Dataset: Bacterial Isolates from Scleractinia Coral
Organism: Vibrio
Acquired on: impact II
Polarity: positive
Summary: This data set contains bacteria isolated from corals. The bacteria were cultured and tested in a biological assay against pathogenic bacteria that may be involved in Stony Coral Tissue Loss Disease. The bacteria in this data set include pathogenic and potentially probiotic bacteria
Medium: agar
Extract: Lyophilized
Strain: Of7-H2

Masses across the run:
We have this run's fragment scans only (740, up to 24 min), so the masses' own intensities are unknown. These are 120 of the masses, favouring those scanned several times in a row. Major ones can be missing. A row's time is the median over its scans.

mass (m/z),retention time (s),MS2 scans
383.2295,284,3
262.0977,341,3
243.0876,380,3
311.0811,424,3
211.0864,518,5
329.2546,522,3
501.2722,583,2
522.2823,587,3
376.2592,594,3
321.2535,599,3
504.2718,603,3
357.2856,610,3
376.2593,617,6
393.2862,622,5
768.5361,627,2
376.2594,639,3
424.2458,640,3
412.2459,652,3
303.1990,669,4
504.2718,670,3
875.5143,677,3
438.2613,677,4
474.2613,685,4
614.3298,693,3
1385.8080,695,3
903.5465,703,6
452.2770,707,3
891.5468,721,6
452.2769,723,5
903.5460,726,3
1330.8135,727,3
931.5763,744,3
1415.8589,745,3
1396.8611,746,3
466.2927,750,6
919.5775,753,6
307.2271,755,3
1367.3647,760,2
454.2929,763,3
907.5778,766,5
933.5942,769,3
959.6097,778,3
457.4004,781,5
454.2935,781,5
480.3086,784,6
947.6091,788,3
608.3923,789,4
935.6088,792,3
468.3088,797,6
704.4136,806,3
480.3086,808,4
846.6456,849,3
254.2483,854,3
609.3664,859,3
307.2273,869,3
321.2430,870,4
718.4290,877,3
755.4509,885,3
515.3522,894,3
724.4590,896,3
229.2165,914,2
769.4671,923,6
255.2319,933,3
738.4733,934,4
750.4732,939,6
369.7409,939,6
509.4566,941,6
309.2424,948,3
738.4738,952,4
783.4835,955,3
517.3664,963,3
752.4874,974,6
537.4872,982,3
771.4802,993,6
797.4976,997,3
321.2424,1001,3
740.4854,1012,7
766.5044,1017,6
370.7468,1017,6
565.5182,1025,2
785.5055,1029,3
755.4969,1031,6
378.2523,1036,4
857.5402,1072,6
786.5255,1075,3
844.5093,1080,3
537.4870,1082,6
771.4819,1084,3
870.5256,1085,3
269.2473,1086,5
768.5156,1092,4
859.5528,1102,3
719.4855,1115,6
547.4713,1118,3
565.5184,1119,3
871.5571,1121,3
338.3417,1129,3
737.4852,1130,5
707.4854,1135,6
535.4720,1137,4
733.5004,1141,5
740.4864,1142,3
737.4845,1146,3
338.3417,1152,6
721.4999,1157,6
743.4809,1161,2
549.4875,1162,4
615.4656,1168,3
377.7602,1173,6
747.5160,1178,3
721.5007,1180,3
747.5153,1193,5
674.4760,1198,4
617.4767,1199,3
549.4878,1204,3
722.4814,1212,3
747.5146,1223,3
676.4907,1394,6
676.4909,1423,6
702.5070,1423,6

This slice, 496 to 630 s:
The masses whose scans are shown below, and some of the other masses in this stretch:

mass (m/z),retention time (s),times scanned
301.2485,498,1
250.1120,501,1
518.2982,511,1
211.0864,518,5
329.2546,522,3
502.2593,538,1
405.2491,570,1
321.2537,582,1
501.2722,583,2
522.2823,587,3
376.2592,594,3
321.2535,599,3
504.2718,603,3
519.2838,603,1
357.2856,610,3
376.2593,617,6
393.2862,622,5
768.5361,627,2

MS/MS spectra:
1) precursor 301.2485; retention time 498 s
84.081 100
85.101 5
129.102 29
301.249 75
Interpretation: Tentatively Lys-C10:0, CCCCCCCCCC(=O)NC(CCCCN)C(=O)O or a related isomer (C16H32N2O3, [M+H]+).
Peak formulas, by exact mass: 84.081 = C5H10N+; 85.101 = C6H13+; 129.102 = C6H13N2O+ (C10H20O2 lost); 301.249 = C16H33N2O3+ precursor
Possible structures for C16H32N2O3 [M+H]+ (probability): Lys-C10:0, CCCCCCCCCC(=O)NC(CCCCN)C(=O)O 0.39; C10:0 N-Acyl Lysine, CCCCCCCCCC(=O)NCCCCC(N)C(=O)O 0.19; none of these 0.42

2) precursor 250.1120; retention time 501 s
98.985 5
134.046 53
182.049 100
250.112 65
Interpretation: C11H16N5S+; most likely C11H15N5S as [M+H]+. No structure assigned.
Peak formulas, by exact mass: 134.046 = C5H4N5+ (C6H12S lost); 182.049 = C6H8N5S+ (C5H8 lost); 250.112 = C11H16N5S+ precursor
Possible structures for C11H15N5S [M+H]+ (probability): N-(3-methylbut-2-enyl)-2-methylsulfanyl-7H-purin-6-amine, CSc1nc(NCC=C(C)C)c2[nH]cnc2n1 0.33; 2-methylsulfanyl-N-pent-1-enyl-7H-purin-6-amine, CCCC=CNc1nc(SC)nc2nc[nH]c12 0.10; N-(3-methylbut-1-enyl)-2-methylsulfanyl-7H-purin-6-amine, CSc1nc(NC=CC(C)C)c2[nH]cnc2n1 0.05; N-(3-methylbut-3-enyl)-2-methylsulfanyl-7H-purin-6-amine, C=C(C)CCNc1nc(SC)nc2nc[nH]c12 0.03; none of these 0.49

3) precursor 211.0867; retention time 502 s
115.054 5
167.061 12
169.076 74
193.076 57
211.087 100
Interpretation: Likely 1-acetyl beta carboline, CC(=O)c1nccc2c1[nH]c1ccccc12 (C13H10N2O, [M+H]+).
Peak formulas, by exact mass: 115.054 = C9H7+ (C4H4N2O lost); 167.061 = C11H7N2+ (C2H4O lost); 169.076 = C11H9N2+ (C2H2O lost); 193.076 = C13H9N2+ (H2O lost); 211.087 = C13H11N2O+ precursor
Possible structures for C13H10N2O [M+H]+ (probability): 1-acetyl beta carboline, CC(=O)c1nccc2c1[nH]c1ccccc12 0.74; 1-(3H-benzo[e]benzimidazol-2-yl)ethanone, CC(=O)c1nc2c(ccc3ccccc32)[nH]1 0.05; none of these 0.21

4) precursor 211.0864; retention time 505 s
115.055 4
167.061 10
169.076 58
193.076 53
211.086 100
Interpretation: Likely 1-acetyl beta carboline, CC(=O)c1nccc2c1[nH]c1ccccc12 (C13H10N2O, [M+H]+).
Peak formulas, by exact mass: 115.055 = C9H7+ (C4H4N2O lost); 167.061 = C11H7N2+ (C2H4O lost); 169.076 = C11H9N2+ (C2H2O lost); 193.076 = C13H9N2+ (H2O lost); 211.086 = C13H11N2O+ precursor
Possible structures for C13H10N2O [M+H]+ (probability): 1-acetyl beta carboline, CC(=O)c1nccc2c1[nH]c1ccccc12 0.74; 1-(3H-benzo[e]benzimidazol-2-yl)ethanone, CC(=O)c1nc2c(ccc3ccccc32)[nH]1 0.05; none of these 0.21

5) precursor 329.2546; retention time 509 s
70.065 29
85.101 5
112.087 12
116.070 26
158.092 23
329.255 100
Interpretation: C16H33N4O3+; most likely C16H32N4O3 as [M+H]+. No structure assigned.
Peak formulas, by exact mass: 70.065 = C4H8N+; 85.101 = C6H13+; 112.087 = C5H10N3+; 116.070 = C5H10NO2+; 158.092 = C6H12N3O2+ (C10H21NO lost); 329.255 = C16H33N4O3+ precursor

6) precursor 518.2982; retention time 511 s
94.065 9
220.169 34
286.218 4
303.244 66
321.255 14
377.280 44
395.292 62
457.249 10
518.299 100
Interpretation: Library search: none. Formula: undetermined. Losses from the precursor: C2H8NO4P to 377.280. Low-mass fragments fit 94.065 C6H8N+.

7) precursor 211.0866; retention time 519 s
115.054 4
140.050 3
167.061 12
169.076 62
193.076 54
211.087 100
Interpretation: Likely 1-acetyl beta carboline, CC(=O)c1nccc2c1[nH]c1ccccc12 (C13H10N2O, [M+H]+).
Peak formulas, by exact mass: 115.054 = C9H7+ (C4H4N2O lost); 140.050 = C10H6N+ (C3H5NO lost); 167.061 = C11H7N2+ (C2H4O lost); 169.076 = C11H9N2+ (C2H2O lost); 193.076 = C13H9N2+ (H2O lost); 211.087 = C13H11N2O+ precursor
Possible structures for C13H10N2O [M+H]+ (probability): 1-acetyl beta carboline, CC(=O)c1nccc2c1[nH]c1ccccc12 0.74; 1-(3H-benzo[e]benzimidazol-2-yl)ethanone, CC(=O)c1nc2c(ccc3ccccc32)[nH]1 0.05; none of these 0.21

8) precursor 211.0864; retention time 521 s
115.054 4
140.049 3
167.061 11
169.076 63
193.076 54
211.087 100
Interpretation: Likely 1-acetyl beta carboline, CC(=O)c1nccc2c1[nH]c1ccccc12 (C13H10N2O, [M+H]+).
Peak formulas, by exact mass: 115.054 = C9H7+ (C4H4N2O lost); 140.049 = C10H6N+ (C3H5NO lost); 167.061 = C11H7N2+ (C2H4O lost); 169.076 = C11H9N2+ (C2H2O lost); 193.076 = C13H9N2+ (H2O lost); 211.087 = C13H11N2O+ precursor
Possible structures for C13H10N2O [M+H]+ (probability): 1-acetyl beta carboline, CC(=O)c1nccc2c1[nH]c1ccccc12 0.74; 1-(3H-benzo[e]benzimidazol-2-yl)ethanone, CC(=O)c1nc2c(ccc3ccccc32)[nH]1 0.05; none of these 0.21

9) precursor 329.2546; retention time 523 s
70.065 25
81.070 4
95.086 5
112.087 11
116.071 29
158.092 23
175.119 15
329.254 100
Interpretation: C16H33N4O3+; most likely C16H32N4O3 as [M+H]+. No structure assigned.
Peak formulas, by exact mass: 70.065 = C4H8N+; 81.070 = C6H9+; 95.086 = C7H11+; 112.087 = C5H10N3+; 116.071 = C5H10NO2+; 158.092 = C6H12N3O2+ (C10H21NO lost); 175.119 = C6H15N4O2+ (C10H18O lost); 329.254 = C16H33N4O3+ precursor

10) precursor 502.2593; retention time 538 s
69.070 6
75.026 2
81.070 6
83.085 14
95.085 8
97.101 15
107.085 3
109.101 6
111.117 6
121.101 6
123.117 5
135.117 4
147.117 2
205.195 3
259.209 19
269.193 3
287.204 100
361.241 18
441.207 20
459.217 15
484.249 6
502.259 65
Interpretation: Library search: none. Formula candidates: C21H45NO8PS+, score 0.14; C23H40N3O7S+, score 0.08. Losses from the precursor: C2H8NO4P to 361.241. Low-mass fragments fit 121.101 C9H13+, 111.117 C8H15+, 109.101 C8H13+, 97.101 C7H13+, 95.085 C7H11+, 83.085 C6H11+, 81.070 C6H9+, 69.070 C5H9+.

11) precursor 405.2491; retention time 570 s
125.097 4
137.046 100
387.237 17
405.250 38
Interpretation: C21H33N4O4+; most likely C21H32N4O4 as [M+H]+. No structure assigned.
Peak formulas, by exact mass: 137.046 = C5H5N4O+; 405.250 = C21H33N4O4+ precursor
Possible structures for C21H32N4O4 [M+H]+ (probability): O=C(O)CCCCCCCCCCCCCCC(=O)n1cnc2c(=O)[nH]cnc21 (in silico) 0.07; CCCCCCC(C(=O)CCCCCCCC(=O)O)n1cnc2c(=O)[nH]cnc21 (in silico) 0.03; none of these 0.90

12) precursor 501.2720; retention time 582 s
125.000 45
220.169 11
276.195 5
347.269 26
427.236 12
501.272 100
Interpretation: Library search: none. Formula candidates: C29H38N2NaO4+, score 0.12.

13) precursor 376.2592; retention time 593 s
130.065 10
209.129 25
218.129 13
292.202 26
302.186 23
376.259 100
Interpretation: [M+H]+ of C21H33N3O3; best candidate, uncertain: CC(C)(C)C(=O)Nc1cc(NC(=O)C(C)(C)C)cc(NC(=O)C(C)(C)C)c1.
Peak formulas, by exact mass: 130.065 = C9H8N+; 209.129 = C11H17N2O2+ (C10H17NO lost); 218.129 = C12H16N3O+ (C9H18O2 lost); 292.202 = C16H26N3O2+ (C5H8O lost); 302.186 = C17H24N3O2+ (C4H10O lost); 376.259 = C21H34N3O3+ precursor
Possible structures for C21H33N3O3 [M+H]+ (probability): CC(C)(C)C(=O)Nc1cc(NC(=O)C(C)(C)C)cc(NC(=O)C(C)(C)C)c1 0.52; N-tert-butyl-3,5-bis(3-methylbutanoylamino)benzamide, CC(C)CC(=O)Nc1cc(NC(=O)CC(C)C)cc(C(=O)NC(C)(C)C)c1 0.06; CC(C)CC(=O)Nc1cc(NC(=O)C(C)(C)C)cc(NC(=O)C(C)(C)C)c1 0.04; none of these 0.38

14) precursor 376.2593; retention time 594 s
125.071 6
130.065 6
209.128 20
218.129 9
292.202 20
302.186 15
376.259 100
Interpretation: [M+H]+ of C21H33N3O3; best candidate, uncertain: CC(C)(C)C(=O)Nc1cc(NC(=O)C(C)(C)C)cc(NC(=O)C(C)(C)C)c1.
Peak formulas, by exact mass: 125.071 = C6H9N2O+; 130.065 = C9H8N+; 209.128 = C11H17N2O2+ (C10H17NO lost); 218.129 = C12H16N3O+ (C9H18O2 lost); 292.202 = C16H26N3O2+ (C5H8O lost); 302.186 = C17H24N3O2+ (C4H10O lost); 376.259 = C21H34N3O3+ precursor
Possible structures for C21H33N3O3 [M+H]+ (probability): CC(C)(C)C(=O)Nc1cc(NC(=O)C(C)(C)C)cc(NC(=O)C(C)(C)C)c1 0.66; none of these 0.34

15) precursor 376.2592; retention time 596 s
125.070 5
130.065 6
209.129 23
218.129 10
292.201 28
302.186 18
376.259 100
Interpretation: [M+H]+ of C21H33N3O3; best candidate, uncertain: CC(C)(C)C(=O)Nc1cc(NC(=O)C(C)(C)C)cc(NC(=O)C(C)(C)C)c1.
Peak formulas, by exact mass: 125.070 = C6H9N2O+; 130.065 = C9H8N+; 209.129 = C11H17N2O2+ (C10H17NO lost); 218.129 = C12H16N3O+ (C9H18O2 lost); 292.201 = C16H26N3O2+ (C5H8O lost); 302.186 = C17H24N3O2+ (C4H10O lost); 376.259 = C21H34N3O3+ precursor
Possible structures for C21H33N3O3 [M+H]+ (probability): CC(C)(C)C(=O)Nc1cc(NC(=O)C(C)(C)C)cc(NC(=O)C(C)(C)C)c1 0.66; none of these 0.34

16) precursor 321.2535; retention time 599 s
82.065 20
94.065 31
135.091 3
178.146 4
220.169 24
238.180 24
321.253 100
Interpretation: Tentative composition C19H33N2O2+.
Peak formulas, by exact mass: 82.065 = C5H8N+; 94.065 = C6H8N+; 135.091 = C8H11N2+ (C11H22O2 lost); 178.146 = C11H18N2+•; 220.169 = C14H22NO+ (C5H11NO lost); 238.180 = C14H24NO2+ (C5H9N lost); 321.253 = C19H33N2O2+ precursor

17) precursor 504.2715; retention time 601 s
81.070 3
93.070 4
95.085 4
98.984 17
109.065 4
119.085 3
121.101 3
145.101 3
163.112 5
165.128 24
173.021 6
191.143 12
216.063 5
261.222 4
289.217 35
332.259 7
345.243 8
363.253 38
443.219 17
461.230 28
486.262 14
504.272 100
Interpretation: C24H43NO8P+; most likely C24H42NO8P as [M+H]+. No structure assigned. Class: Glycerophospholipids.
Peak formulas, by exact mass: 81.070 = C6H9+; 93.070 = C7H9+; 95.085 = C7H11+; 98.984 = H4O4P+; 109.065 = C7H9O+; 119.085 = C9H11+; 121.101 = C9H13+; 145.101 = C11H13+; 163.112 = C11H15O+; 165.128 = C11H17O+; 173.021 = C3H10O6P+; 191.143 = C13H19O+; 216.063 = C5H15NO6P+; 261.222 = C18H29O+; 289.217 = C19H29O2+; 332.259 = C21H34NO2+ (C3H9O6P lost); 345.243 = C22H33O3+; 363.253 = C22H35O4+ (C2H8NO4P lost); 443.219 = C22H36O7P+ (C2H7NO lost); 461.230 = C22H38O8P+ (C2H5N lost); 486.262 = C24H41NO7P+ (H2O lost); 504.272 = C24H43NO8P+ precursor

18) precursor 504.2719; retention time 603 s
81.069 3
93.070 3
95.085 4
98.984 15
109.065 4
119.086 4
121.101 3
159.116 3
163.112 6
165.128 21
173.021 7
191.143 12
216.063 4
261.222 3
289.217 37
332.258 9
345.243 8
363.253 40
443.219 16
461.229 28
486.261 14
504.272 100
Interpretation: C24H43NO8P+; most likely C24H42NO8P as [M+H]+. No structure assigned. Class: Glycerophospholipids.
Peak formulas, by exact mass: 81.069 = C6H9+; 93.070 = C7H9+; 95.085 = C7H11+; 98.984 = H4O4P+; 109.065 = C7H9O+; 119.086 = C9H11+; 121.101 = C9H13+; 159.116 = C12H15+; 163.112 = C11H15O+; 165.128 = C11H17O+; 173.021 = C3H10O6P+; 191.143 = C13H19O+; 216.063 = C5H15NO6P+; 261.222 = C18H29O+; 289.217 = C19H29O2+; 332.258 = C21H34NO2+ (C3H9O6P lost); 345.243 = C22H33O3+; 363.253 = C22H35O4+ (C2H8NO4P lost); 443.219 = C22H36O7P+ (C2H7NO lost); 461.229 = C22H38O8P+ (C2H5N lost); 486.261 = C24H41NO7P+ (H2O lost); 504.272 = C24H43NO8P+ precursor

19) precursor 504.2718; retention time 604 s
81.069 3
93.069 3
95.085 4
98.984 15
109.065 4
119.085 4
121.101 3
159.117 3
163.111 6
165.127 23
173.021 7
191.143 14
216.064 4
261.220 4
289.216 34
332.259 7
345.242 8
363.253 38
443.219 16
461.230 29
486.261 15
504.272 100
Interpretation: C24H43NO8P+; most likely C24H42NO8P as [M+H]+. No structure assigned.
Peak formulas, by exact mass: 81.069 = C6H9+; 93.069 = C7H9+; 95.085 = C7H11+; 98.984 = H4O4P+; 109.065 = C7H9O+; 119.085 = C9H11+; 121.101 = C9H13+; 159.117 = C12H15+; 163.111 = C11H15O+; 165.127 = C11H17O+; 173.021 = C3H10O6P+; 191.143 = C13H19O+; 216.064 = C5H15NO6P+; 261.220 = C18H29O+; 289.216 = C19H29O2+; 332.259 = C21H34NO2+ (C3H9O6P lost); 345.242 = C22H33O3+; 363.253 = C22H35O4+ (C2H8NO4P lost); 443.219 = C22H36O7P+ (C2H7NO lost); 461.230 = C22H38O8P+ (C2H5N lost); 486.261 = C24H41NO7P+ (H2O lost); 504.272 = C24H43NO8P+ precursor

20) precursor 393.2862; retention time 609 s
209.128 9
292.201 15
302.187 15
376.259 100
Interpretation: [M+NH4]+ of C21H33N3O3; best candidate, uncertain: CC(C)(C)C(=O)Nc1cc(NC(=O)C(C)(C)C)cc(NC(=O)C(C)(C)C)c1. Class: Benzene and substituted derivatives.
Peak formulas, by exact mass: 209.128 = C11H17N2O2+ (C10H20N2O lost); 292.201 = C16H26N3O2+ (C5H11NO lost); 302.187 = C19H26O3+•; 376.259 = C21H34N3O3+ (NH3 lost)
Possible structures for C21H33N3O3 [M+NH4]+ (probability): CC(C)(C)C(=O)Nc1cc(NC(=O)C(C)(C)C)cc(NC(=O)C(C)(C)C)c1 0.65; N-[3,5-bis(2-methylbutanoylamino)phenyl]-2-methylbutanamide, CCC(C)C(=O)Nc1cc(NC(=O)C(C)CC)cc(NC(=O)C(C)CC)c1 0.05; none of these 0.30

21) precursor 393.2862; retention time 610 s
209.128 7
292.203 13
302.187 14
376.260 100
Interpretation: [M+NH4]+ of C21H33N3O3; best candidate, uncertain: CC(C)(C)C(=O)Nc1cc(NC(=O)C(C)(C)C)cc(NC(=O)C(C)(C)C)c1. Class: Benzene and substituted derivatives.
Peak formulas, by exact mass: 209.128 = C11H17N2O2+ (C10H20N2O lost); 302.187 = C19H26O3+•; 376.260 = C21H34N3O3+ (NH3 lost)
Possible structures for C21H33N3O3 [M+NH4]+ (probability): CC(C)(C)C(=O)Nc1cc(NC(=O)C(C)(C)C)cc(NC(=O)C(C)(C)C)c1 0.65; N-[3,5-bis(2-methylbutanoylamino)phenyl]-2-methylbutanamide, CCC(C)C(=O)Nc1cc(NC(=O)C(C)CC)cc(NC(=O)C(C)CC)c1 0.05; none of these 0.30

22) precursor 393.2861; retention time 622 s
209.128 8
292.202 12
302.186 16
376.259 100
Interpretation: [M+NH4]+ of C21H33N3O3; best candidate, uncertain: CC(C)(C)C(=O)Nc1cc(NC(=O)C(C)(C)C)cc(NC(=O)C(C)(C)C)c1.
Peak formulas, by exact mass: 209.128 = C11H17N2O2+ (C10H20N2O lost); 292.202 = C16H26N3O2+ (C5H11NO lost); 376.259 = C21H34N3O3+ (NH3 lost)
Possible structures for C21H33N3O3 [M+NH4]+ (probability): CC(C)(C)C(=O)Nc1cc(NC(=O)C(C)(C)C)cc(NC(=O)C(C)(C)C)c1 0.65; N-[3,5-bis(2-methylbutanoylamino)phenyl]-2-methylbutanamide, CCC(C)C(=O)Nc1cc(NC(=O)C(C)CC)cc(NC(=O)C(C)CC)c1 0.05; none of these 0.30

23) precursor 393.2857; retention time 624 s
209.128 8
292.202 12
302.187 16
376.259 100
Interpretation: [M+NH4]+ of C21H33N3O3; best candidate, uncertain: CC(C)(C)C(=O)Nc1cc(NC(=O)C(C)(C)C)cc(NC(=O)C(C)(C)C)c1.
Peak formulas, by exact mass: 209.128 = C11H17N2O2+ (C10H20N2O lost); 292.202 = C16H26N3O2+ (C5H11NO lost); 302.187 = C19H26O3+•; 376.259 = C21H34N3O3+ (NH3 lost)
Possible structures for C21H33N3O3 [M+NH4]+ (probability): CC(C)(C)C(=O)Nc1cc(NC(=O)C(C)(C)C)cc(NC(=O)C(C)(C)C)c1 0.65; N-[3,5-bis(2-methylbutanoylamino)phenyl]-2-methylbutanamide, CCC(C)C(=O)Nc1cc(NC(=O)C(C)CC)cc(NC(=O)C(C)CC)c1 0.05; none of these 0.30

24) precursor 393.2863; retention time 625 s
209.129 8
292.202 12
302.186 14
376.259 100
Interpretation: [M+NH4]+ of C21H33N3O3; best candidate, uncertain: CC(C)(C)C(=O)Nc1cc(NC(=O)C(C)(C)C)cc(NC(=O)C(C)(C)C)c1.
Peak formulas, by exact mass: 209.129 = C11H17N2O2+ (C10H20N2O lost); 292.202 = C16H26N3O2+ (C5H11NO lost); 302.186 = C19H26O3+•; 376.259 = C21H34N3O3+ (NH3 lost)
Possible structures for C21H33N3O3 [M+NH4]+ (probability): CC(C)(C)C(=O)Nc1cc(NC(=O)C(C)(C)C)cc(NC(=O)C(C)(C)C)c1 0.65; N-[3,5-bis(2-methylbutanoylamino)phenyl]-2-methylbutanamide, CCC(C)C(=O)Nc1cc(NC(=O)C(C)CC)cc(NC(=O)C(C)CC)c1 0.05; none of these 0.30

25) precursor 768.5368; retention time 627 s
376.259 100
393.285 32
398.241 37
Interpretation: Tentative composition C42H70N7O6+. Another ion of the same compound would help confirm this.
Peak formulas, by exact mass: 376.259 = C21H34N3O3+; 393.285 = C21H37N4O3+

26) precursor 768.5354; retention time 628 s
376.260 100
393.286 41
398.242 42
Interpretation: Tentative composition C42H70N7O6+. Another ion of the same compound would help confirm this.
Peak formulas, by exact mass: 376.260 = C21H34N3O3+; 393.286 = C21H37N4O3+

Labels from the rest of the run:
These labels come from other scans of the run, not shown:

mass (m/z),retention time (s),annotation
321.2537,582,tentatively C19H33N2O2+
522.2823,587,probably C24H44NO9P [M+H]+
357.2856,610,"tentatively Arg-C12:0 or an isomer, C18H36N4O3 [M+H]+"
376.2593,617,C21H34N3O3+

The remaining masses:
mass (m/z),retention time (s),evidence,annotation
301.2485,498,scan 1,"tentatively Lys-C10:0 or an isomer, C16H32N2O3 [M+H]+"
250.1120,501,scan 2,probably C11H15N5S [M+H]+
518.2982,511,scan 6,unknown
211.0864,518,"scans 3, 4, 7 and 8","likely 1-acetyl beta carboline, C13H10N2O [M+H]+"
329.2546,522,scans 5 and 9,probably C16H32N4O3 [M+H]+
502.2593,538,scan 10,unknown
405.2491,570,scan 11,probably C21H32N4O4 [M+H]+
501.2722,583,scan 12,unknown
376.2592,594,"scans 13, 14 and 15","tentatively CC(C)(C)C(=O)Nc1cc(NC(=O)C(C)(C)C)cc(NC(=O)C(C)(C)C)c1, C21H33N3O3 [M+H]+, usually a lab contaminant"
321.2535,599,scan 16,tentatively C19H33N2O2+
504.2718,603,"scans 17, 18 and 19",probably C24H42NO8P [M+H]+
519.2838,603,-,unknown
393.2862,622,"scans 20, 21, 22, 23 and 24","tentatively CC(C)(C)C(=O)Nc1cc(NC(=O)C(C)(C)C)cc(NC(=O)C(C)(C)C)c1, C21H33N3O3 [M+NH4]+, usually a lab contaminant"
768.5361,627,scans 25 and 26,tentatively C42H70N7O6+